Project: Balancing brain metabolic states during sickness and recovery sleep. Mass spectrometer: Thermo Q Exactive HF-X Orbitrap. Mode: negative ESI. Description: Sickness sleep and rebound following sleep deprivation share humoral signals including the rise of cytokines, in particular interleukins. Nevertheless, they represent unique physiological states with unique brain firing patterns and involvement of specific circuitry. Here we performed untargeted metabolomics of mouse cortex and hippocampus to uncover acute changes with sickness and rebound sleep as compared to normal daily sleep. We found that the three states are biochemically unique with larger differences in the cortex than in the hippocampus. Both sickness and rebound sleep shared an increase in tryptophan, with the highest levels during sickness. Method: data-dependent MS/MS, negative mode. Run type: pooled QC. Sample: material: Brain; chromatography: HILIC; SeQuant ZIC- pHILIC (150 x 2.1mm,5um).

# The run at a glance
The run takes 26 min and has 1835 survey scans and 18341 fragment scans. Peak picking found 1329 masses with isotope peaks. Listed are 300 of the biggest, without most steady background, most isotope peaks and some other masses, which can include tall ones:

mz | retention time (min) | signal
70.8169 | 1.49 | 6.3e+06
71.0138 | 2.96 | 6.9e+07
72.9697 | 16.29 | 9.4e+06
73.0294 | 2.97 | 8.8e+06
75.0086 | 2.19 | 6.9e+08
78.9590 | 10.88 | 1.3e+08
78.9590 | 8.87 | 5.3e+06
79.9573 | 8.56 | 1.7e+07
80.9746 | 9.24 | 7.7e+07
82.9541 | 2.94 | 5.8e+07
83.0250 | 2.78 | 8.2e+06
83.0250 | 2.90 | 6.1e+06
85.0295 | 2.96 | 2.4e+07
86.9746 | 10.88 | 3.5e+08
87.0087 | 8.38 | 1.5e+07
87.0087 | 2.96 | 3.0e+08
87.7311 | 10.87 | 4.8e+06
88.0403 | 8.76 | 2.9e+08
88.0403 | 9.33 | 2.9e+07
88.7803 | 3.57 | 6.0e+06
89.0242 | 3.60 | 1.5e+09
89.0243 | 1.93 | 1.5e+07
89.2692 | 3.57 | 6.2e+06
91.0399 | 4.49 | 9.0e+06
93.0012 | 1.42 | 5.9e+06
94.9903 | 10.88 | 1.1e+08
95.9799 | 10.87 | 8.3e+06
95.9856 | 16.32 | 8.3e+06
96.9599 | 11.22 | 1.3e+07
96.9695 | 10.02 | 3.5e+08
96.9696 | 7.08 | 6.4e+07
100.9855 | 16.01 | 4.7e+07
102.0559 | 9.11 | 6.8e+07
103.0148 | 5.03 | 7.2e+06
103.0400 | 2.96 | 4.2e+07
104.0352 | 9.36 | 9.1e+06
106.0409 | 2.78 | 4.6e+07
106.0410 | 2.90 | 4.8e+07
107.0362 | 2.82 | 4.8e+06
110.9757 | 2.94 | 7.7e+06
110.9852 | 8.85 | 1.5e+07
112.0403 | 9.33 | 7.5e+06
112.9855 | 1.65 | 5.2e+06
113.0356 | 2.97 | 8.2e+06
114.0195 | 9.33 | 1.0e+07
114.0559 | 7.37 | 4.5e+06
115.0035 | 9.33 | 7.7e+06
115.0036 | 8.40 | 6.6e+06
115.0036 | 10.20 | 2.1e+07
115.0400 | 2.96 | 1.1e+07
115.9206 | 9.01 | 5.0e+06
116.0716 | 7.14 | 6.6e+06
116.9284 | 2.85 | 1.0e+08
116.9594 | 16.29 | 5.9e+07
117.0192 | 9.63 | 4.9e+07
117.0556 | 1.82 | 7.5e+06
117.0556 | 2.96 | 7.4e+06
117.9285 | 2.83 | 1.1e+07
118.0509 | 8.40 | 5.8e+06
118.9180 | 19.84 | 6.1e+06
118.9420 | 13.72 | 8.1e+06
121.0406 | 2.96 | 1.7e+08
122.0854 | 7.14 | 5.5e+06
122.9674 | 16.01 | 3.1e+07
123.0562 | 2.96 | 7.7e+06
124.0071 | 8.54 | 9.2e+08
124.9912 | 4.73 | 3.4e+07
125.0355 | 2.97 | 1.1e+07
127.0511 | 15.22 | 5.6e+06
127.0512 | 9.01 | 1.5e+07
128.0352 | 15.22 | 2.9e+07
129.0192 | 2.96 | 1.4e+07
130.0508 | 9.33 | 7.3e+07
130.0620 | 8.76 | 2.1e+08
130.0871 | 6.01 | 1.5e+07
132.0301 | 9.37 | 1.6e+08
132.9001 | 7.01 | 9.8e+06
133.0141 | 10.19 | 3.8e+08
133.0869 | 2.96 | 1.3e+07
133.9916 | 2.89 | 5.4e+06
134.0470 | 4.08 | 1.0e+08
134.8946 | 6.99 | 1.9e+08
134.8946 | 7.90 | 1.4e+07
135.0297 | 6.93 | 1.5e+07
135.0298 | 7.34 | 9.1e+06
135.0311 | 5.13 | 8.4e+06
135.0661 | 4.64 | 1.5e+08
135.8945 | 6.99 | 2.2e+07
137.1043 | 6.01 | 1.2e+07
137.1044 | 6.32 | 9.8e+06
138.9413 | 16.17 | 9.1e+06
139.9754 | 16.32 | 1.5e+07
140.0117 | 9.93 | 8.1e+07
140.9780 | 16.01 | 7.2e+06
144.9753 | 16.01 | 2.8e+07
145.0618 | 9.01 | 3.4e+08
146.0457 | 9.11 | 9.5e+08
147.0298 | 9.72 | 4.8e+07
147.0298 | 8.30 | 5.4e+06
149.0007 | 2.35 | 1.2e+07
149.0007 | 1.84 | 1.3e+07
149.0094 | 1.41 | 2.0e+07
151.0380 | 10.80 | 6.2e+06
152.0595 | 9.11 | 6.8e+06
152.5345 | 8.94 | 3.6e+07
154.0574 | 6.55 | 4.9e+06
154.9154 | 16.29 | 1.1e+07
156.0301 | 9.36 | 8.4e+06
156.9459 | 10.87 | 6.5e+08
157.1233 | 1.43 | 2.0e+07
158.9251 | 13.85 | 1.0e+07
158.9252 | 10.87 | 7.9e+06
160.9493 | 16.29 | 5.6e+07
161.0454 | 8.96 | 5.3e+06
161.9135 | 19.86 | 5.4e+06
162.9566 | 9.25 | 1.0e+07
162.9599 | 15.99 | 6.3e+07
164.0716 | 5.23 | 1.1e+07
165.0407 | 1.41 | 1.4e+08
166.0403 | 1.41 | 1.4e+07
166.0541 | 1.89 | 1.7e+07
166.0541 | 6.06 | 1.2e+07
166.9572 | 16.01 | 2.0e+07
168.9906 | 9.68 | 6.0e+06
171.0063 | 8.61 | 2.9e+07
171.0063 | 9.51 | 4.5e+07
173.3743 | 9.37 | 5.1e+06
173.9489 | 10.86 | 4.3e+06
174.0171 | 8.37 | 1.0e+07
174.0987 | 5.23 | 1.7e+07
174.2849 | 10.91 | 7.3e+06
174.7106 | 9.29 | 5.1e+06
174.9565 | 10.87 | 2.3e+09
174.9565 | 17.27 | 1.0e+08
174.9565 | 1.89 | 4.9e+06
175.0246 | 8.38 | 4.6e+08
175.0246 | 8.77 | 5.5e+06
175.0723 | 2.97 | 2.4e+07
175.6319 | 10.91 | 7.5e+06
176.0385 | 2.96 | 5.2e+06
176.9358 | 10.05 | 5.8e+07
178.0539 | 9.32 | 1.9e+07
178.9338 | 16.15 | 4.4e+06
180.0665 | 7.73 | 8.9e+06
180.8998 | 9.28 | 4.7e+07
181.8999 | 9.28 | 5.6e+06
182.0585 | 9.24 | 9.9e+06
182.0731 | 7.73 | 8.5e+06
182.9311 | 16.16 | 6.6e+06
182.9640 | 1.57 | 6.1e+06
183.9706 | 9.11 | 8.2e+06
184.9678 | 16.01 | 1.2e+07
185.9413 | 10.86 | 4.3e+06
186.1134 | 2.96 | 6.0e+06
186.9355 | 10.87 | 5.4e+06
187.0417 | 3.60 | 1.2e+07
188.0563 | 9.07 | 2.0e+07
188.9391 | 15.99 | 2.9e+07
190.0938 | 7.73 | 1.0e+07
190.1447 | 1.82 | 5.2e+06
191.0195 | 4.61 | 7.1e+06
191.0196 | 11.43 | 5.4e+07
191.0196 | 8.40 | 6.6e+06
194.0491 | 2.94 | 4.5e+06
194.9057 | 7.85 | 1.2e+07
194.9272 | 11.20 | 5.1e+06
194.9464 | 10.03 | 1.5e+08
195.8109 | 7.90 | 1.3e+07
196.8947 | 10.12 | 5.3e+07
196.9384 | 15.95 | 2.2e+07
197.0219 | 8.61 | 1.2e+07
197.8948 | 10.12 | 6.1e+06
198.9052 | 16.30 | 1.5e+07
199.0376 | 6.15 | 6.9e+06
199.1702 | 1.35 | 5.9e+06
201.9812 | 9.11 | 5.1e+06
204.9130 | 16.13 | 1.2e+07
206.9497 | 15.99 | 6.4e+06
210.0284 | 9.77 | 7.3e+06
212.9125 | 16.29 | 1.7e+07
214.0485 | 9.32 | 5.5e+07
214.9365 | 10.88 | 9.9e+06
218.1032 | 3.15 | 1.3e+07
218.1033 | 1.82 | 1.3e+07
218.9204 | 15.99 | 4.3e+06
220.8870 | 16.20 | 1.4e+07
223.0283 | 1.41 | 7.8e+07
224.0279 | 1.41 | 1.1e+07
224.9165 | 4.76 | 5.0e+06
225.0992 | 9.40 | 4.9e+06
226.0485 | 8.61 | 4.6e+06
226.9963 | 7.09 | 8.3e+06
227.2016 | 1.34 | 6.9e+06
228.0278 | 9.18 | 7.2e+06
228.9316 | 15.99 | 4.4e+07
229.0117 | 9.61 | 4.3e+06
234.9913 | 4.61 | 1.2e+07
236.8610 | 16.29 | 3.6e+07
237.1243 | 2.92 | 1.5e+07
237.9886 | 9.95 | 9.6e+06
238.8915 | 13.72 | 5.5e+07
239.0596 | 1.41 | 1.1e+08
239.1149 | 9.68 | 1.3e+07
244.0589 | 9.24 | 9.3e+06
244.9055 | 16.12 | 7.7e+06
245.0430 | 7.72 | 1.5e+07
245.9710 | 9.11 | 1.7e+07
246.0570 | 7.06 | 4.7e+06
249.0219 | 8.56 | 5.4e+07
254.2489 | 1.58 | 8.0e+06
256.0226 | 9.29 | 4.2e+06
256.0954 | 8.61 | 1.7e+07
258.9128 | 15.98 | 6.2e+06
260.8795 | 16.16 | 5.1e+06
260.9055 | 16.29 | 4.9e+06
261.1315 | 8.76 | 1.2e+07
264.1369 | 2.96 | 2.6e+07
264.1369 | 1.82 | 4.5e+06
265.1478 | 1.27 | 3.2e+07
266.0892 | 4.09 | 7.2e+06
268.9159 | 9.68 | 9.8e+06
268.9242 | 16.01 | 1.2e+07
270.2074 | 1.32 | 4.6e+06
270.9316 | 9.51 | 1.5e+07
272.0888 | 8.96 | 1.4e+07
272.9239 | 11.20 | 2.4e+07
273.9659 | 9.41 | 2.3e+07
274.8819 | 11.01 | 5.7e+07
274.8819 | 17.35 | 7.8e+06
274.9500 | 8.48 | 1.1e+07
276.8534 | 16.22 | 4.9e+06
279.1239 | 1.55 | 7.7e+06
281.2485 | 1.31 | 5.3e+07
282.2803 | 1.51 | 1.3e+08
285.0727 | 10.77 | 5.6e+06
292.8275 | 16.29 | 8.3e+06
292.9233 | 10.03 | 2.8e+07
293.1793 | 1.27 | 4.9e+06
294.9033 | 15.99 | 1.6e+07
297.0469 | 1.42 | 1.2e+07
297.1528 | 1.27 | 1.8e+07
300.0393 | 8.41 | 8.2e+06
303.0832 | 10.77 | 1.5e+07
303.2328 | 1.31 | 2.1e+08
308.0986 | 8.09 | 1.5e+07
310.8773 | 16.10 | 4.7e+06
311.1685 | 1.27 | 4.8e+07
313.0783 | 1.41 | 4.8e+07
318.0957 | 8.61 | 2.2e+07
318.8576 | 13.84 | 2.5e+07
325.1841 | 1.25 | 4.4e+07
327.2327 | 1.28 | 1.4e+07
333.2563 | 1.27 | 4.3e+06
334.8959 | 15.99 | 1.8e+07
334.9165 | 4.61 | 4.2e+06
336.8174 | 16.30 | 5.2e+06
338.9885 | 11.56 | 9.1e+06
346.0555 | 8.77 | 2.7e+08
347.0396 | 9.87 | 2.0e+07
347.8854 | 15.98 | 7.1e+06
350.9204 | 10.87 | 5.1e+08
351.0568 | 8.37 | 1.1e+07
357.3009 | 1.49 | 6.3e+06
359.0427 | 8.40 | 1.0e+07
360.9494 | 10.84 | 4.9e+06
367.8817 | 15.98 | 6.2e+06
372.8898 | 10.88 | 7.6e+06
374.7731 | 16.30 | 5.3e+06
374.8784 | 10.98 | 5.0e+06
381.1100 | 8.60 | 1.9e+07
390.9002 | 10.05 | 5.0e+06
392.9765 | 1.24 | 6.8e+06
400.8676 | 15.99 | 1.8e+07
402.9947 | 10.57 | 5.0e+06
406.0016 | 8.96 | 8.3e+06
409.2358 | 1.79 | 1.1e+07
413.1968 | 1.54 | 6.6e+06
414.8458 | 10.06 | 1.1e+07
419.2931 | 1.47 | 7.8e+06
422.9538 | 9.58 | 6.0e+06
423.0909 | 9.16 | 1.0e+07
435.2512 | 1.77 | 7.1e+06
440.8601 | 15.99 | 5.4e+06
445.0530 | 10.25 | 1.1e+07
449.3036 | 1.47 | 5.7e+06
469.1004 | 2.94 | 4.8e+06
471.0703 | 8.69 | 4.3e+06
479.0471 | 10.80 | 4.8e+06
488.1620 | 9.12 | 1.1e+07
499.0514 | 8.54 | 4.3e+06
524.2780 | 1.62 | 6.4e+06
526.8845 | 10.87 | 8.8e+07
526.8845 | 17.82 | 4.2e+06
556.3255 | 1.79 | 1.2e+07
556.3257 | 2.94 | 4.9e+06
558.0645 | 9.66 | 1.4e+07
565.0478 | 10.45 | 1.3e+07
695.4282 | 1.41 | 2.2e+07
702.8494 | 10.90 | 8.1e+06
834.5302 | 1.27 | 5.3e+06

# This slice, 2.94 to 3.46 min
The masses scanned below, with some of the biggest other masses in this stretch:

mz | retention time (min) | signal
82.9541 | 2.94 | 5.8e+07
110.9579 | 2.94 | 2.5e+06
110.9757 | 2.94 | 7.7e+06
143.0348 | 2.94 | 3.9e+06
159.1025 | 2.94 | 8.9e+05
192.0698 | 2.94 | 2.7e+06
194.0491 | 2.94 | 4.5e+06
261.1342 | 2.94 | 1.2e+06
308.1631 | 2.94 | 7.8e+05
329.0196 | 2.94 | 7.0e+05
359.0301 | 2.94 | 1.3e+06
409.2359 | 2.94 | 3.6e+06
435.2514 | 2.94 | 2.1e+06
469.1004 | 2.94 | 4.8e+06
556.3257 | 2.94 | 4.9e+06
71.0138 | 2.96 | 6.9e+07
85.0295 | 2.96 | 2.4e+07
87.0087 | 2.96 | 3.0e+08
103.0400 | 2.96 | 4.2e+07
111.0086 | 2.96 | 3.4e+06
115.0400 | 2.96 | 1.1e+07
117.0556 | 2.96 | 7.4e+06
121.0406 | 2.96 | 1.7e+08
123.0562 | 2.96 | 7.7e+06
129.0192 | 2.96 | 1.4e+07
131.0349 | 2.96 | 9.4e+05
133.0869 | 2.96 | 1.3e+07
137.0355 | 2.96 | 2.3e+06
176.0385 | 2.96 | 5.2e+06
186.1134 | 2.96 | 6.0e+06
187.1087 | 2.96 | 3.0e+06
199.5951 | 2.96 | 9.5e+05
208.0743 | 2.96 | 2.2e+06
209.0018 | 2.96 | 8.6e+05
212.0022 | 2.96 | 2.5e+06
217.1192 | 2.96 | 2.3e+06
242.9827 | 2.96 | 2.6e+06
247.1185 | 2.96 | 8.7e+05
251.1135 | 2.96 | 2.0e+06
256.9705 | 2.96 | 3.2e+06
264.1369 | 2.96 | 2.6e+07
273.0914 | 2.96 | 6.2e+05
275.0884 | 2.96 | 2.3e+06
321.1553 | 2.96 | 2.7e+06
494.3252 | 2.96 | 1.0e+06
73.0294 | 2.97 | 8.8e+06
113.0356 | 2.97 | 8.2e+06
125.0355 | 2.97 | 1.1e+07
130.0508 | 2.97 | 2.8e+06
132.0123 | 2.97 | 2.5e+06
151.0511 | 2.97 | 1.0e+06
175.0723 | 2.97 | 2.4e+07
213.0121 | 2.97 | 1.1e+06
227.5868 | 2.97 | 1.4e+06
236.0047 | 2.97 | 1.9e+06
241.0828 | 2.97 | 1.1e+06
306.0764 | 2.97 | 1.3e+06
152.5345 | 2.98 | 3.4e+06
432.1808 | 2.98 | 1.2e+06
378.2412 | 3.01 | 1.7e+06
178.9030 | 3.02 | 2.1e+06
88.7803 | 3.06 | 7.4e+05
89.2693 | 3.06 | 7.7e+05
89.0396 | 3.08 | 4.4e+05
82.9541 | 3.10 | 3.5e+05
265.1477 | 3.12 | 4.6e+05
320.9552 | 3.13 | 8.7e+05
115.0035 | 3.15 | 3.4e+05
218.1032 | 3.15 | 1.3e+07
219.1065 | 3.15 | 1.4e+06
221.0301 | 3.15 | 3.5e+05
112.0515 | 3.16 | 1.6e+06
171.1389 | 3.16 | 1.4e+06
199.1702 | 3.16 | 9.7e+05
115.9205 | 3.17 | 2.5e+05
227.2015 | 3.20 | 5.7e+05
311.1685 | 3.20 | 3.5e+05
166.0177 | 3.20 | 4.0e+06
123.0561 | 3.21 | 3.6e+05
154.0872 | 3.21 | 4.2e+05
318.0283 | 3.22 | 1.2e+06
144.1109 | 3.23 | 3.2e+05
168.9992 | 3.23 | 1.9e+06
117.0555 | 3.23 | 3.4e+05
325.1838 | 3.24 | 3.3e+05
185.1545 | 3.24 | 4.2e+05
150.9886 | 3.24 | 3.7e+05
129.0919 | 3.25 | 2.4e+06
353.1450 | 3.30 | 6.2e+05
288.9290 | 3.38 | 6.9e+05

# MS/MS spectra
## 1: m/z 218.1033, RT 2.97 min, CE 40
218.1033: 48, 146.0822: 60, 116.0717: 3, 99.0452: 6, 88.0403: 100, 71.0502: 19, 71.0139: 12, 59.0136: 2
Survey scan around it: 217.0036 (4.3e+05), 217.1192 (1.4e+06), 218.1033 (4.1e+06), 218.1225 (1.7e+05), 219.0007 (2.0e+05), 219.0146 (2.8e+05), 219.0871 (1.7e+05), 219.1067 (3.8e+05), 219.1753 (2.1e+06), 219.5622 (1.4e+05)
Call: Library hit: pantothenic acid; C9H17NO5; [M-H]-; CC(C)(CO)C(O)C(=O)NCCC(=O)O. A positional isomer or stereoisomer could give the same spectrum.

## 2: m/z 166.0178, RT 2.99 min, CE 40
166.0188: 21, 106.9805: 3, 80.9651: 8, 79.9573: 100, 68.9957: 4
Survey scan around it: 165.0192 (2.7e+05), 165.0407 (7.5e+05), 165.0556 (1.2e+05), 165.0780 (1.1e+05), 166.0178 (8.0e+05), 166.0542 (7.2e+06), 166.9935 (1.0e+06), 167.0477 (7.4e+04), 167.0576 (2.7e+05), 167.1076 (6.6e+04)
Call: Composition C4H8NO4S-; not identified further. Class: Organic sulfonic acids and derivatives.

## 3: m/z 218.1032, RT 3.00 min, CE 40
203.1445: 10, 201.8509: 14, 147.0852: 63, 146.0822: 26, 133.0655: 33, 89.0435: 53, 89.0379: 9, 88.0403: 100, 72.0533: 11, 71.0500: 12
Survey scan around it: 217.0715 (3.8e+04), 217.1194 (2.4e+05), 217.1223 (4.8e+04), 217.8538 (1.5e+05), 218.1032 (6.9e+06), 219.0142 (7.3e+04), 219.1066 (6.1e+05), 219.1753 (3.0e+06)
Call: [M-H]- of C9H17NO5; a weak lead is pantothenic acid, CC(C)(CO)C(O)C(=O)NCCC(=O)O or something close to it.

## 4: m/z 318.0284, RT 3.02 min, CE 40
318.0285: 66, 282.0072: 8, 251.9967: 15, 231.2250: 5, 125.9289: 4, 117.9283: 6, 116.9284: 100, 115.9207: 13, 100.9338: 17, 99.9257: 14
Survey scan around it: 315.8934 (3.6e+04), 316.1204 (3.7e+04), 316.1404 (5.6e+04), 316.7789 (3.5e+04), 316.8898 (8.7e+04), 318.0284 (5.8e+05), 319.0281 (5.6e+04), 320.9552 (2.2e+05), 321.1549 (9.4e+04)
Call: Reads as inorganic or metal-containing ion.

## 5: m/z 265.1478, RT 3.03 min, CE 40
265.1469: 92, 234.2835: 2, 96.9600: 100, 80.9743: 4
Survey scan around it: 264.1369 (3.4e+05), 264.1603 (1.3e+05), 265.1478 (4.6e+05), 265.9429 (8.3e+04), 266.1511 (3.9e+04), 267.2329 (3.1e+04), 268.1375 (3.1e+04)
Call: Likely formula C12H26O4S ([M-H]-, ion C12H25O4S-).

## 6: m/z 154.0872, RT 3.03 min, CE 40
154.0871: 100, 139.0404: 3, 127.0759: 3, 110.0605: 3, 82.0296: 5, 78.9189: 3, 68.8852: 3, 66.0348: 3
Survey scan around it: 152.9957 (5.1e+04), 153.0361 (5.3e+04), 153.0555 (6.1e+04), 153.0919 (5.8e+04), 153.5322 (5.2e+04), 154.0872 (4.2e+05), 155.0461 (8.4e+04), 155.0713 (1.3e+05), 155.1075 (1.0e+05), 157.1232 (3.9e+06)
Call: Likely formula C8H13NO2 ([M-H]-, ion C8H12NO2-).

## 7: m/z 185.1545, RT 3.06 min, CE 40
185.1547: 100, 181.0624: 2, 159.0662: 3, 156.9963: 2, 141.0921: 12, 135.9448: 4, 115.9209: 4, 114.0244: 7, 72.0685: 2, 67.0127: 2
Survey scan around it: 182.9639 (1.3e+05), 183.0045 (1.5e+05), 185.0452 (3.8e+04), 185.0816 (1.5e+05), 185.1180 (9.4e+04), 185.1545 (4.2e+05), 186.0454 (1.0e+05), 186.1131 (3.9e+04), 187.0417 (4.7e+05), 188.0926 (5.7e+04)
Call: Best ion formula, uncertain: C11H21O2-.

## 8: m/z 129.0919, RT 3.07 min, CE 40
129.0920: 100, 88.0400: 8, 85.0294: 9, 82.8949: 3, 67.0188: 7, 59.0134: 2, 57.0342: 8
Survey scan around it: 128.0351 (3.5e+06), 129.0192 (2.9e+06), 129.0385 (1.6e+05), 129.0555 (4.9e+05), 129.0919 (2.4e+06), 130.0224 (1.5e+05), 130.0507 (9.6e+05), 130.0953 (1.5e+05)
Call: Likely formula C7H14O2 ([M-H]-, ion C7H13O2-).

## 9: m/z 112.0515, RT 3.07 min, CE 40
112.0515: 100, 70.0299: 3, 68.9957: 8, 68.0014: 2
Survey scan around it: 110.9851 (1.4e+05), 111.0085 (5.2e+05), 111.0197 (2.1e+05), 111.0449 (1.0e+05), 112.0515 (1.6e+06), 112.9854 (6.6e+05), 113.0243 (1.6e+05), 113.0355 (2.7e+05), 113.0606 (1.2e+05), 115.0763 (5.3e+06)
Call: Composition C4H6N3O-; not identified further.

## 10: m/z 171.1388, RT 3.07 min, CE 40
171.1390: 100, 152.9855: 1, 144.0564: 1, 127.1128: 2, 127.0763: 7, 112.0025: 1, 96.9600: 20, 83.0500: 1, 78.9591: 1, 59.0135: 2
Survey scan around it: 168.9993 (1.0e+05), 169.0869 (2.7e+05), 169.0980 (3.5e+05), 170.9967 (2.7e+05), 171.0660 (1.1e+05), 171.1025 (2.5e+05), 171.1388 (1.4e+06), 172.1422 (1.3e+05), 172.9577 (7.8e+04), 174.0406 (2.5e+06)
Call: Likely formula C10H20O2 ([M-H]-, ion C10H19O2-).

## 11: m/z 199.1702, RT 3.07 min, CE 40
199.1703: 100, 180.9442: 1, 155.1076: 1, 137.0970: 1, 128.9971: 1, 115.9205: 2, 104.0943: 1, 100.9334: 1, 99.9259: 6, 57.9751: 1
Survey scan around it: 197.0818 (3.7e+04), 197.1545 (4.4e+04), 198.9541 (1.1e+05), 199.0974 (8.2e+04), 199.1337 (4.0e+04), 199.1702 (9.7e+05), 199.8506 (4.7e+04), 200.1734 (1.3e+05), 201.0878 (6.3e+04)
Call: Likely formula C12H24O2 ([M-H]-, ion C12H23O2-).

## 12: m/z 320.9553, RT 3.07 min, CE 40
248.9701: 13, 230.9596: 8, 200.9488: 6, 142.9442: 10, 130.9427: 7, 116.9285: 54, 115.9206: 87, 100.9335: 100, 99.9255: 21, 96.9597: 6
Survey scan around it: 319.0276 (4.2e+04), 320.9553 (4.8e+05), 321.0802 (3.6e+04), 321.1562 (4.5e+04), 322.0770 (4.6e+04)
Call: Reads as inorganic or metal-containing ion.

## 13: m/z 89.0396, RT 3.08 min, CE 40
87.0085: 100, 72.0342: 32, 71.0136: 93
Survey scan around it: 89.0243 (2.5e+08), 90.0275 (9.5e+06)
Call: Best ion formula, uncertain: C7H5-. Another ion of the same compound would help confirm this. The spectrum may be mixed.

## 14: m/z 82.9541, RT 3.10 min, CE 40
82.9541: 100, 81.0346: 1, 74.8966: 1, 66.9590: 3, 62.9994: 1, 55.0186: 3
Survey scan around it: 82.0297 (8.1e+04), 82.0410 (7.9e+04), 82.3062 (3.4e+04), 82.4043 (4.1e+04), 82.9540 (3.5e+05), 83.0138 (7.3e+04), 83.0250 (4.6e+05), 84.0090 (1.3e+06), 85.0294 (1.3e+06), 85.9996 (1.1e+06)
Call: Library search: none. No formula scored well. The spectrum may be mixed.

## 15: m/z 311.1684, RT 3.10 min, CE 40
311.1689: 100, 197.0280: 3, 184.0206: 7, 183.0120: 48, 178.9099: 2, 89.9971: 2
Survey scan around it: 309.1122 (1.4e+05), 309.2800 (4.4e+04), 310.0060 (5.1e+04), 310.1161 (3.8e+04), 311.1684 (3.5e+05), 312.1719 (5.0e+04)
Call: Likely formula C17H28O3S ([M-H]-, ion C17H27O3S-). Class: Benzene and substituted derivatives.
Candidates for C17H28O3S [M-H]-, with the chance of each:
  13% 4-undecan-3-ylbenzenesulfonic acid, CCCCCCCCC(CC)c1ccc(S(=O)(=O)O)cc1
  11% 4-undecan-6-ylbenzenesulfonic acid, CCCCCC(CCCCC)c1ccc(S(=O)(=O)O)cc1
  7% C11-LAS, CCCCCCC(CCCC)c1ccc(S(=O)(=O)O)cc1
  7% 4-undecan-2-ylbenzenesulfonic acid, CCCCCCCCCC(C)c1ccc(S(=O)(=O)O)cc1
  62% none of these

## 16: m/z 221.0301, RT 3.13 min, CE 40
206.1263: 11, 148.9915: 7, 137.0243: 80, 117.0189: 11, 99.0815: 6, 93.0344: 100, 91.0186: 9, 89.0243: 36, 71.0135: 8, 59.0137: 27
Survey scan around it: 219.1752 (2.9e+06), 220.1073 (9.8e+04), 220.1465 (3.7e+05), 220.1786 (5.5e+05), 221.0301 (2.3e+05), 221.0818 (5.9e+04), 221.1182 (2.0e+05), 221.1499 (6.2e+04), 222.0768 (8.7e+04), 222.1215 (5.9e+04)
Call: Best ion formula, uncertain: C7H9O8-. The spectrum may be mixed.

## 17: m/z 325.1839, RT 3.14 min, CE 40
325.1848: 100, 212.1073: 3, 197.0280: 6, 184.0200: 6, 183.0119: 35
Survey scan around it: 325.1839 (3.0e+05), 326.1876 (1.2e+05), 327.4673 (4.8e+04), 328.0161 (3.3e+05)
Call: [M-H]- of C18H30O3S; a weak lead is Dodecylbenzenesulfonic acid, CCCCCCCCCCCCc1ccc(S(=O)(=O)O)cc1 or something close to it.
Candidates for C18H30O3S [M-H]-, with the chance of each:
  48% Dodecylbenzenesulfonic acid, CCCCCCCCCCCCc1ccc(S(=O)(=O)O)cc1
  15% 4-dodecan-3-ylbenzenesulfonic acid, CCCCCCCCCC(CC)c1ccc(S(=O)(=O)O)cc1
  4% 4-dodecan-2-ylbenzenesulfonic acid, CCCCCCCCCCC(C)c1ccc(S(=O)(=O)O)cc1
  4% 3-dodecylbenzenesulfonic acid, CCCCCCCCCCCCc1cccc(S(=O)(=O)O)c1
  29% none of these

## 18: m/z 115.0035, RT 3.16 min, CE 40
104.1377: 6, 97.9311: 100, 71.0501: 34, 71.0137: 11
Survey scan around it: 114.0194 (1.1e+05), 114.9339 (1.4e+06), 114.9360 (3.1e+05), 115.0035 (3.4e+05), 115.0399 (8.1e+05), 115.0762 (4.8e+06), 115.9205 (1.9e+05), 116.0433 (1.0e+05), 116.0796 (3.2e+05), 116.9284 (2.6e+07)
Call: Composition C4H3O4-; not identified further. The spectrum may be mixed.

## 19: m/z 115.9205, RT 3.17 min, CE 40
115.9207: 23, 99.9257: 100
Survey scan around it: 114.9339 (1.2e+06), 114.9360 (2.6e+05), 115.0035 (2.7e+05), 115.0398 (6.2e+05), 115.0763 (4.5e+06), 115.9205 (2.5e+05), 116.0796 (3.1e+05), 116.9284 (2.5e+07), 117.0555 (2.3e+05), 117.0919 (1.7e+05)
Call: Reads as inorganic or metal-containing ion. The spectrum may be mixed.

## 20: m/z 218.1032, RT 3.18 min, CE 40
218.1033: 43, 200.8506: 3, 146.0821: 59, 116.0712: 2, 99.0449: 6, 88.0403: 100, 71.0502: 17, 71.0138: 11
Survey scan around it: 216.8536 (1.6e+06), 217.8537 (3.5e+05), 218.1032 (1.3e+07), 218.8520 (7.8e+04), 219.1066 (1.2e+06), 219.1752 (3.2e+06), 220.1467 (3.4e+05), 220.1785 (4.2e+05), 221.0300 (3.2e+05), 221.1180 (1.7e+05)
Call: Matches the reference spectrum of pantothenic acid. Formula C9H17NO5, ion [M-H]-, structure CC(C)(CO)C(O)C(=O)NCCC(=O)O.

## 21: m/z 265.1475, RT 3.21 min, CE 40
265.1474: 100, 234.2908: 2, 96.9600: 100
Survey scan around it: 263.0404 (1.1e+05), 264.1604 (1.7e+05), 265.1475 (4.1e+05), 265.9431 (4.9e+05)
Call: Likely formula C12H26O4S ([M-H]-, ion C12H25O4S-).

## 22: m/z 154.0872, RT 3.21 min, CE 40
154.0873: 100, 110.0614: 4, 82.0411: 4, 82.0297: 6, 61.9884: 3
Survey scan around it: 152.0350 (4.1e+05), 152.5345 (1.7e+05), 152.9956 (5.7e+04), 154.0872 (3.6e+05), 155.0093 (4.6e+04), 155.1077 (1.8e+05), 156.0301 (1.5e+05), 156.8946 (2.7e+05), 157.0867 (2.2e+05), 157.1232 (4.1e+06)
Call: Composition C8H12NO2-; not identified further.

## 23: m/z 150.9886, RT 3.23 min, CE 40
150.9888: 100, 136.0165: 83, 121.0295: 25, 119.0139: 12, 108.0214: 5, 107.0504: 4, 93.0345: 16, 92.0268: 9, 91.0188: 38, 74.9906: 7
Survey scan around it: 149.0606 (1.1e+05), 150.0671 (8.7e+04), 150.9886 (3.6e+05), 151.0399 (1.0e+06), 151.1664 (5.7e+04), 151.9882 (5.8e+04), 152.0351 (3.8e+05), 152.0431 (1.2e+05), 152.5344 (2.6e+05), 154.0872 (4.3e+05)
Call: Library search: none. No formula scored well. The spectrum may be mixed.

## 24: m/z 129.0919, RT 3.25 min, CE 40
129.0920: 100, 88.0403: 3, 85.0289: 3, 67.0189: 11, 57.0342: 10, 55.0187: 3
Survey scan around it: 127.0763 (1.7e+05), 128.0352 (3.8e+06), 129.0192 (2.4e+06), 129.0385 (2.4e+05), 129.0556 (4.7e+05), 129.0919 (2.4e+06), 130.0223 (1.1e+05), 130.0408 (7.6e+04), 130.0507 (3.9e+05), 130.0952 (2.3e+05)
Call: Likely formula C7H14O2 ([M-H]-, ion C7H13O2-).

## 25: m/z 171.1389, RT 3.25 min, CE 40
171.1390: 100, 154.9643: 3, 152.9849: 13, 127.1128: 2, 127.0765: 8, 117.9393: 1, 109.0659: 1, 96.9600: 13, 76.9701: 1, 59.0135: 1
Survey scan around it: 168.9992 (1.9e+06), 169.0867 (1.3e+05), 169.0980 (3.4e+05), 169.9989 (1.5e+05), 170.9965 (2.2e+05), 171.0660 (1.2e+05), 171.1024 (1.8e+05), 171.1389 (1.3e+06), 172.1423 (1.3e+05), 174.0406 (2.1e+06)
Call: Likely formula C10H20O2 ([M-H]-, ion C10H19O2-).

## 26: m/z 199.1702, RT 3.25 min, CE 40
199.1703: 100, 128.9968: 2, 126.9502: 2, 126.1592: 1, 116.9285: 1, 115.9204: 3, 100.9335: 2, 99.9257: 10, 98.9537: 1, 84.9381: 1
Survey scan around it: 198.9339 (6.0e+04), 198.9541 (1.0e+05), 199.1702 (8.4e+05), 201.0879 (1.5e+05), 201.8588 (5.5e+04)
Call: Composition C12H23O2-; not identified further.

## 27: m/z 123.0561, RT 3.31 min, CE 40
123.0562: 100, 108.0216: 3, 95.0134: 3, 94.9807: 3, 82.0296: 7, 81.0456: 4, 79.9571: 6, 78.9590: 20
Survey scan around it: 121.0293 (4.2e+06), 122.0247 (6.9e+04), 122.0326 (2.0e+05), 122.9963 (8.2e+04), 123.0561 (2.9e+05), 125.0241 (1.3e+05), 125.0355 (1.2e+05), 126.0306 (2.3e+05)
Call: Likely formula C6H8N2O ([M-H]-, ion C6H7N2O-).

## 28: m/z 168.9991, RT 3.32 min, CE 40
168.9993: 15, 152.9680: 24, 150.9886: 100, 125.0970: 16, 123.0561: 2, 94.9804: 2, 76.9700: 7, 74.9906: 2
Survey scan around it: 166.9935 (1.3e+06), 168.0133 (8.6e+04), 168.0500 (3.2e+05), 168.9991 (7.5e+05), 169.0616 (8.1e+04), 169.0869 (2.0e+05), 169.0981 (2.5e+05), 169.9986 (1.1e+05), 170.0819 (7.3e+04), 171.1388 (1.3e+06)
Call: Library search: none. No formula scored well. Precursor loses H2O to 150.9886.

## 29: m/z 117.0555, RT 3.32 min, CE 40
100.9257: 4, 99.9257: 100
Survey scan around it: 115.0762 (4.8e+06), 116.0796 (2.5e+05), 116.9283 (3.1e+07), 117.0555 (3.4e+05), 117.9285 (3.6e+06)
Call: Best ion formula, uncertain: C5H9O3-. Another ion of the same compound would help confirm this. The spectrum may be mixed.

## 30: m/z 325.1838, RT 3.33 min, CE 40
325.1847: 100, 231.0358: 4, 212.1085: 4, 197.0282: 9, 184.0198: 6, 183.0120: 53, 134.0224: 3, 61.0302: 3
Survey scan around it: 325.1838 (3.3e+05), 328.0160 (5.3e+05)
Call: [M-H]- of C18H30O3S; a weak lead is 4-dodecan-6-ylbenzenesulfonic acid, CCCCCCC(CCCCC)c1ccc(S(=O)(=O)O)cc1 or something close to it.

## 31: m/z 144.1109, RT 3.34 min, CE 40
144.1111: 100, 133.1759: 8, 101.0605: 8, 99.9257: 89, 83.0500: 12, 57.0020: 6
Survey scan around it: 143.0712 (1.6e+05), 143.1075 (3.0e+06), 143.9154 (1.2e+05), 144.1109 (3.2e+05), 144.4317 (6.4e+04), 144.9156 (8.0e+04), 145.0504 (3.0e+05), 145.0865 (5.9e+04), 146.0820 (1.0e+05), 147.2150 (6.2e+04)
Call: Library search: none. No formula scored well.

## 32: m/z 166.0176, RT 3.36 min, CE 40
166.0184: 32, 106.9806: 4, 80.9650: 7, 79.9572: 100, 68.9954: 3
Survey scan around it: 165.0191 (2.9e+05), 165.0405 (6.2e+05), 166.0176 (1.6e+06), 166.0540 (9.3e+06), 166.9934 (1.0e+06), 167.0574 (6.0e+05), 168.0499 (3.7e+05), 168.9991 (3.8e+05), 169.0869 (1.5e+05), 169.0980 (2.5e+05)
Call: [M-H]- of C4H9NO4S, probably N-Acetyltaurine, CC(=O)NCCS(=O)(=O)O. The spectrum may be mixed.
Candidates for C4H9NO4S [M-H]-, with the chance of each:
  71% N-Acetyltaurine, CC(=O)NCCS(=O)(=O)O
  29% none of these

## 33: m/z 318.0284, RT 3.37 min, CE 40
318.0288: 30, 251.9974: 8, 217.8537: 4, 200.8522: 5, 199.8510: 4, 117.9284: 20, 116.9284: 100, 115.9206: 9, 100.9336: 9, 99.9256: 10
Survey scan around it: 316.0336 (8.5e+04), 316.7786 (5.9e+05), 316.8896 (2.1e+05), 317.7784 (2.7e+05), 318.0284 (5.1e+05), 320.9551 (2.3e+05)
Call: Reads as inorganic or metal-containing ion.

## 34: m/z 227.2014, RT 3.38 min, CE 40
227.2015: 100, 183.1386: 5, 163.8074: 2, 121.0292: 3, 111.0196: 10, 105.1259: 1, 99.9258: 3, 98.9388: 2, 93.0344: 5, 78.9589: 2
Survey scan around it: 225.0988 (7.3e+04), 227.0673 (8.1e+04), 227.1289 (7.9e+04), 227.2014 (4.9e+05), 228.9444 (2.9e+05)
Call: Likely formula C14H28O2 ([M-H]-, ion C14H27O2-).

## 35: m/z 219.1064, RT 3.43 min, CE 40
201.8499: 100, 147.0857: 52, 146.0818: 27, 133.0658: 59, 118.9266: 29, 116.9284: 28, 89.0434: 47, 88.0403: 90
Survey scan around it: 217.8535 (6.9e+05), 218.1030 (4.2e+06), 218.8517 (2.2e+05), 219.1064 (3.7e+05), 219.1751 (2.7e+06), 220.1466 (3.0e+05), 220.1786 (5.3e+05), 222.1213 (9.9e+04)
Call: Best ion formula, uncertain: C9H16NO5-. What was isolated is the M+1 isotope of that ion. The spectrum may be mixed.

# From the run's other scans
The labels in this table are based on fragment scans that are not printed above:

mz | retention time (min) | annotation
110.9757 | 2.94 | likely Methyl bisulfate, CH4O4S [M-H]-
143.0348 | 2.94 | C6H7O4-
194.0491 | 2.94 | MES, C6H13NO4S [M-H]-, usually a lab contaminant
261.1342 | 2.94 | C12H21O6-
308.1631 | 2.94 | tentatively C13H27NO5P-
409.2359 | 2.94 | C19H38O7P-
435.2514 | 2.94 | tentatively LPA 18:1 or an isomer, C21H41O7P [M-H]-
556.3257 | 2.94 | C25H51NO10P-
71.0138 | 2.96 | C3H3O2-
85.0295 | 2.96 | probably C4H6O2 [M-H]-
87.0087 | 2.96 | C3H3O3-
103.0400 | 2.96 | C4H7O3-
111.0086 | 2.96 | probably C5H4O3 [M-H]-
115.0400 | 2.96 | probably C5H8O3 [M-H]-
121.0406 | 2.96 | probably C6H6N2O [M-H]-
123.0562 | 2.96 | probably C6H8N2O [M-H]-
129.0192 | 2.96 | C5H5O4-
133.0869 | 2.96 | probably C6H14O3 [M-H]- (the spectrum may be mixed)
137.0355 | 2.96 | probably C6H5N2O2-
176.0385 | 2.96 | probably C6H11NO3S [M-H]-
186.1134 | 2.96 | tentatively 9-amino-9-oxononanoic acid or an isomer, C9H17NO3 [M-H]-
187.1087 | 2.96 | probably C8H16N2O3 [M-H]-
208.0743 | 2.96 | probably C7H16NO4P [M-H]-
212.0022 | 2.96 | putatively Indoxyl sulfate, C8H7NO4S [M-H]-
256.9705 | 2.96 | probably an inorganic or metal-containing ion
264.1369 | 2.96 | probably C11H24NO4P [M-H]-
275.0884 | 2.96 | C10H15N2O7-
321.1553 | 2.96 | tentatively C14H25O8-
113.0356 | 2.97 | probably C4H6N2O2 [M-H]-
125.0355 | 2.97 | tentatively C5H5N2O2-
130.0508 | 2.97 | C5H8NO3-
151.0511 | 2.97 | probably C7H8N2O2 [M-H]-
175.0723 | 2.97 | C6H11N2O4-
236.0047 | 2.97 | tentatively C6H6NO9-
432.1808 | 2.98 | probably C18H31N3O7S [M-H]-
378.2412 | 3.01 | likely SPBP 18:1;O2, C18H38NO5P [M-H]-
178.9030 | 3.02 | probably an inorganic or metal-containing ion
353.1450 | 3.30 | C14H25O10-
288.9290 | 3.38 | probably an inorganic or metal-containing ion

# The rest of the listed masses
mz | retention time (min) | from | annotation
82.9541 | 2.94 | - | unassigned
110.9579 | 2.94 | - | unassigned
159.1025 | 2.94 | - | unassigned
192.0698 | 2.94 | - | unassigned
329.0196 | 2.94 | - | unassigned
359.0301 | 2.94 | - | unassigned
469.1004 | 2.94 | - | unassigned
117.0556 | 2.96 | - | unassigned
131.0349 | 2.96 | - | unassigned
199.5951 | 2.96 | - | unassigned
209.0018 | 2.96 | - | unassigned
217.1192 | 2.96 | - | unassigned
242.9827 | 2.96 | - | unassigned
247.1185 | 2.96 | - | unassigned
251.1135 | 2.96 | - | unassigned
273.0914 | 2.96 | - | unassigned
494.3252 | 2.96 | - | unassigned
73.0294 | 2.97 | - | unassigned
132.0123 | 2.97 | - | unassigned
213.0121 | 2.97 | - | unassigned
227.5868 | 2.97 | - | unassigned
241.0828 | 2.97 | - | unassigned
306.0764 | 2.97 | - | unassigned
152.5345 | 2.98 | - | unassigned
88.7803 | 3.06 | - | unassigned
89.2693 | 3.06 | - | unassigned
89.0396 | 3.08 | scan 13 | tentatively C7H5- (the spectrum may be mixed)
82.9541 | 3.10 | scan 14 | unassigned
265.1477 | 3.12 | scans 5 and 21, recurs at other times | probably C12H26O4S [M-H]- (perhaps background, or a peak's tail)
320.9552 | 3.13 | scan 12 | probably an inorganic or metal-containing ion
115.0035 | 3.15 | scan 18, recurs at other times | probably C4H3O4- (the spectrum may be mixed) (perhaps background, or a peak's tail)
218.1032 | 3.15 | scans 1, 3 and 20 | putatively pantothenic acid, C9H17NO5 [M-H]-
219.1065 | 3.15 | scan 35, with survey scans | probably an isotope peak of 218.1032
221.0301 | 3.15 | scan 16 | tentatively C7H9O8- (the spectrum may be mixed)
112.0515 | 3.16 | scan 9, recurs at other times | probably C4H6N3O- (perhaps background, or a peak's tail)
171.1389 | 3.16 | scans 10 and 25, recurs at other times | probably C10H20O2 [M-H]- (perhaps background, or a peak's tail)
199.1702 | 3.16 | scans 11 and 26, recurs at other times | probably C12H24O2 [M-H]- (perhaps background, or a peak's tail)
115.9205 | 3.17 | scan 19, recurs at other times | probably an inorganic or metal-containing ion (perhaps background, or a peak's tail)
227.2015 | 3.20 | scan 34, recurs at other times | probably C14H28O2 [M-H]- (perhaps background, or a peak's tail)
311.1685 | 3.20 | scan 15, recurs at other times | probably C17H28O3S [M-H]- (perhaps background, or a peak's tail)
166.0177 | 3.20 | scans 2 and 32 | likely N-Acetyltaurine, C4H9NO4S [M-H]- (the spectrum may be mixed)
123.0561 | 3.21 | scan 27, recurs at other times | probably C6H8N2O [M-H]- (perhaps background, or a peak's tail)
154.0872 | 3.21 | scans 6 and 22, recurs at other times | probably C8H13NO2 [M-H]- (perhaps background, or a peak's tail)
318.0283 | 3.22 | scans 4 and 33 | probably an inorganic or metal-containing ion
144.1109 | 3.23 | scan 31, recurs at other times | unassigned (perhaps background, or a peak's tail)
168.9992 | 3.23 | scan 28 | unassigned
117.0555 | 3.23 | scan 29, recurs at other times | tentatively C5H9O3- (the spectrum may be mixed) (perhaps background, or a peak's tail)
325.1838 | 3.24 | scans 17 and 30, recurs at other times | tentatively Dodecylbenzenesulfonic acid or an isomer, C18H30O3S [M-H]-, usually a lab contaminant (perhaps background, or a peak's tail)
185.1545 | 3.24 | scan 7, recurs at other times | tentatively C11H21O2- (perhaps background, or a peak's tail)
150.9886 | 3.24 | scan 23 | unassigned
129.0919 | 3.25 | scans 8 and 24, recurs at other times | probably C7H14O2 [M-H]- (perhaps background, or a peak's tail)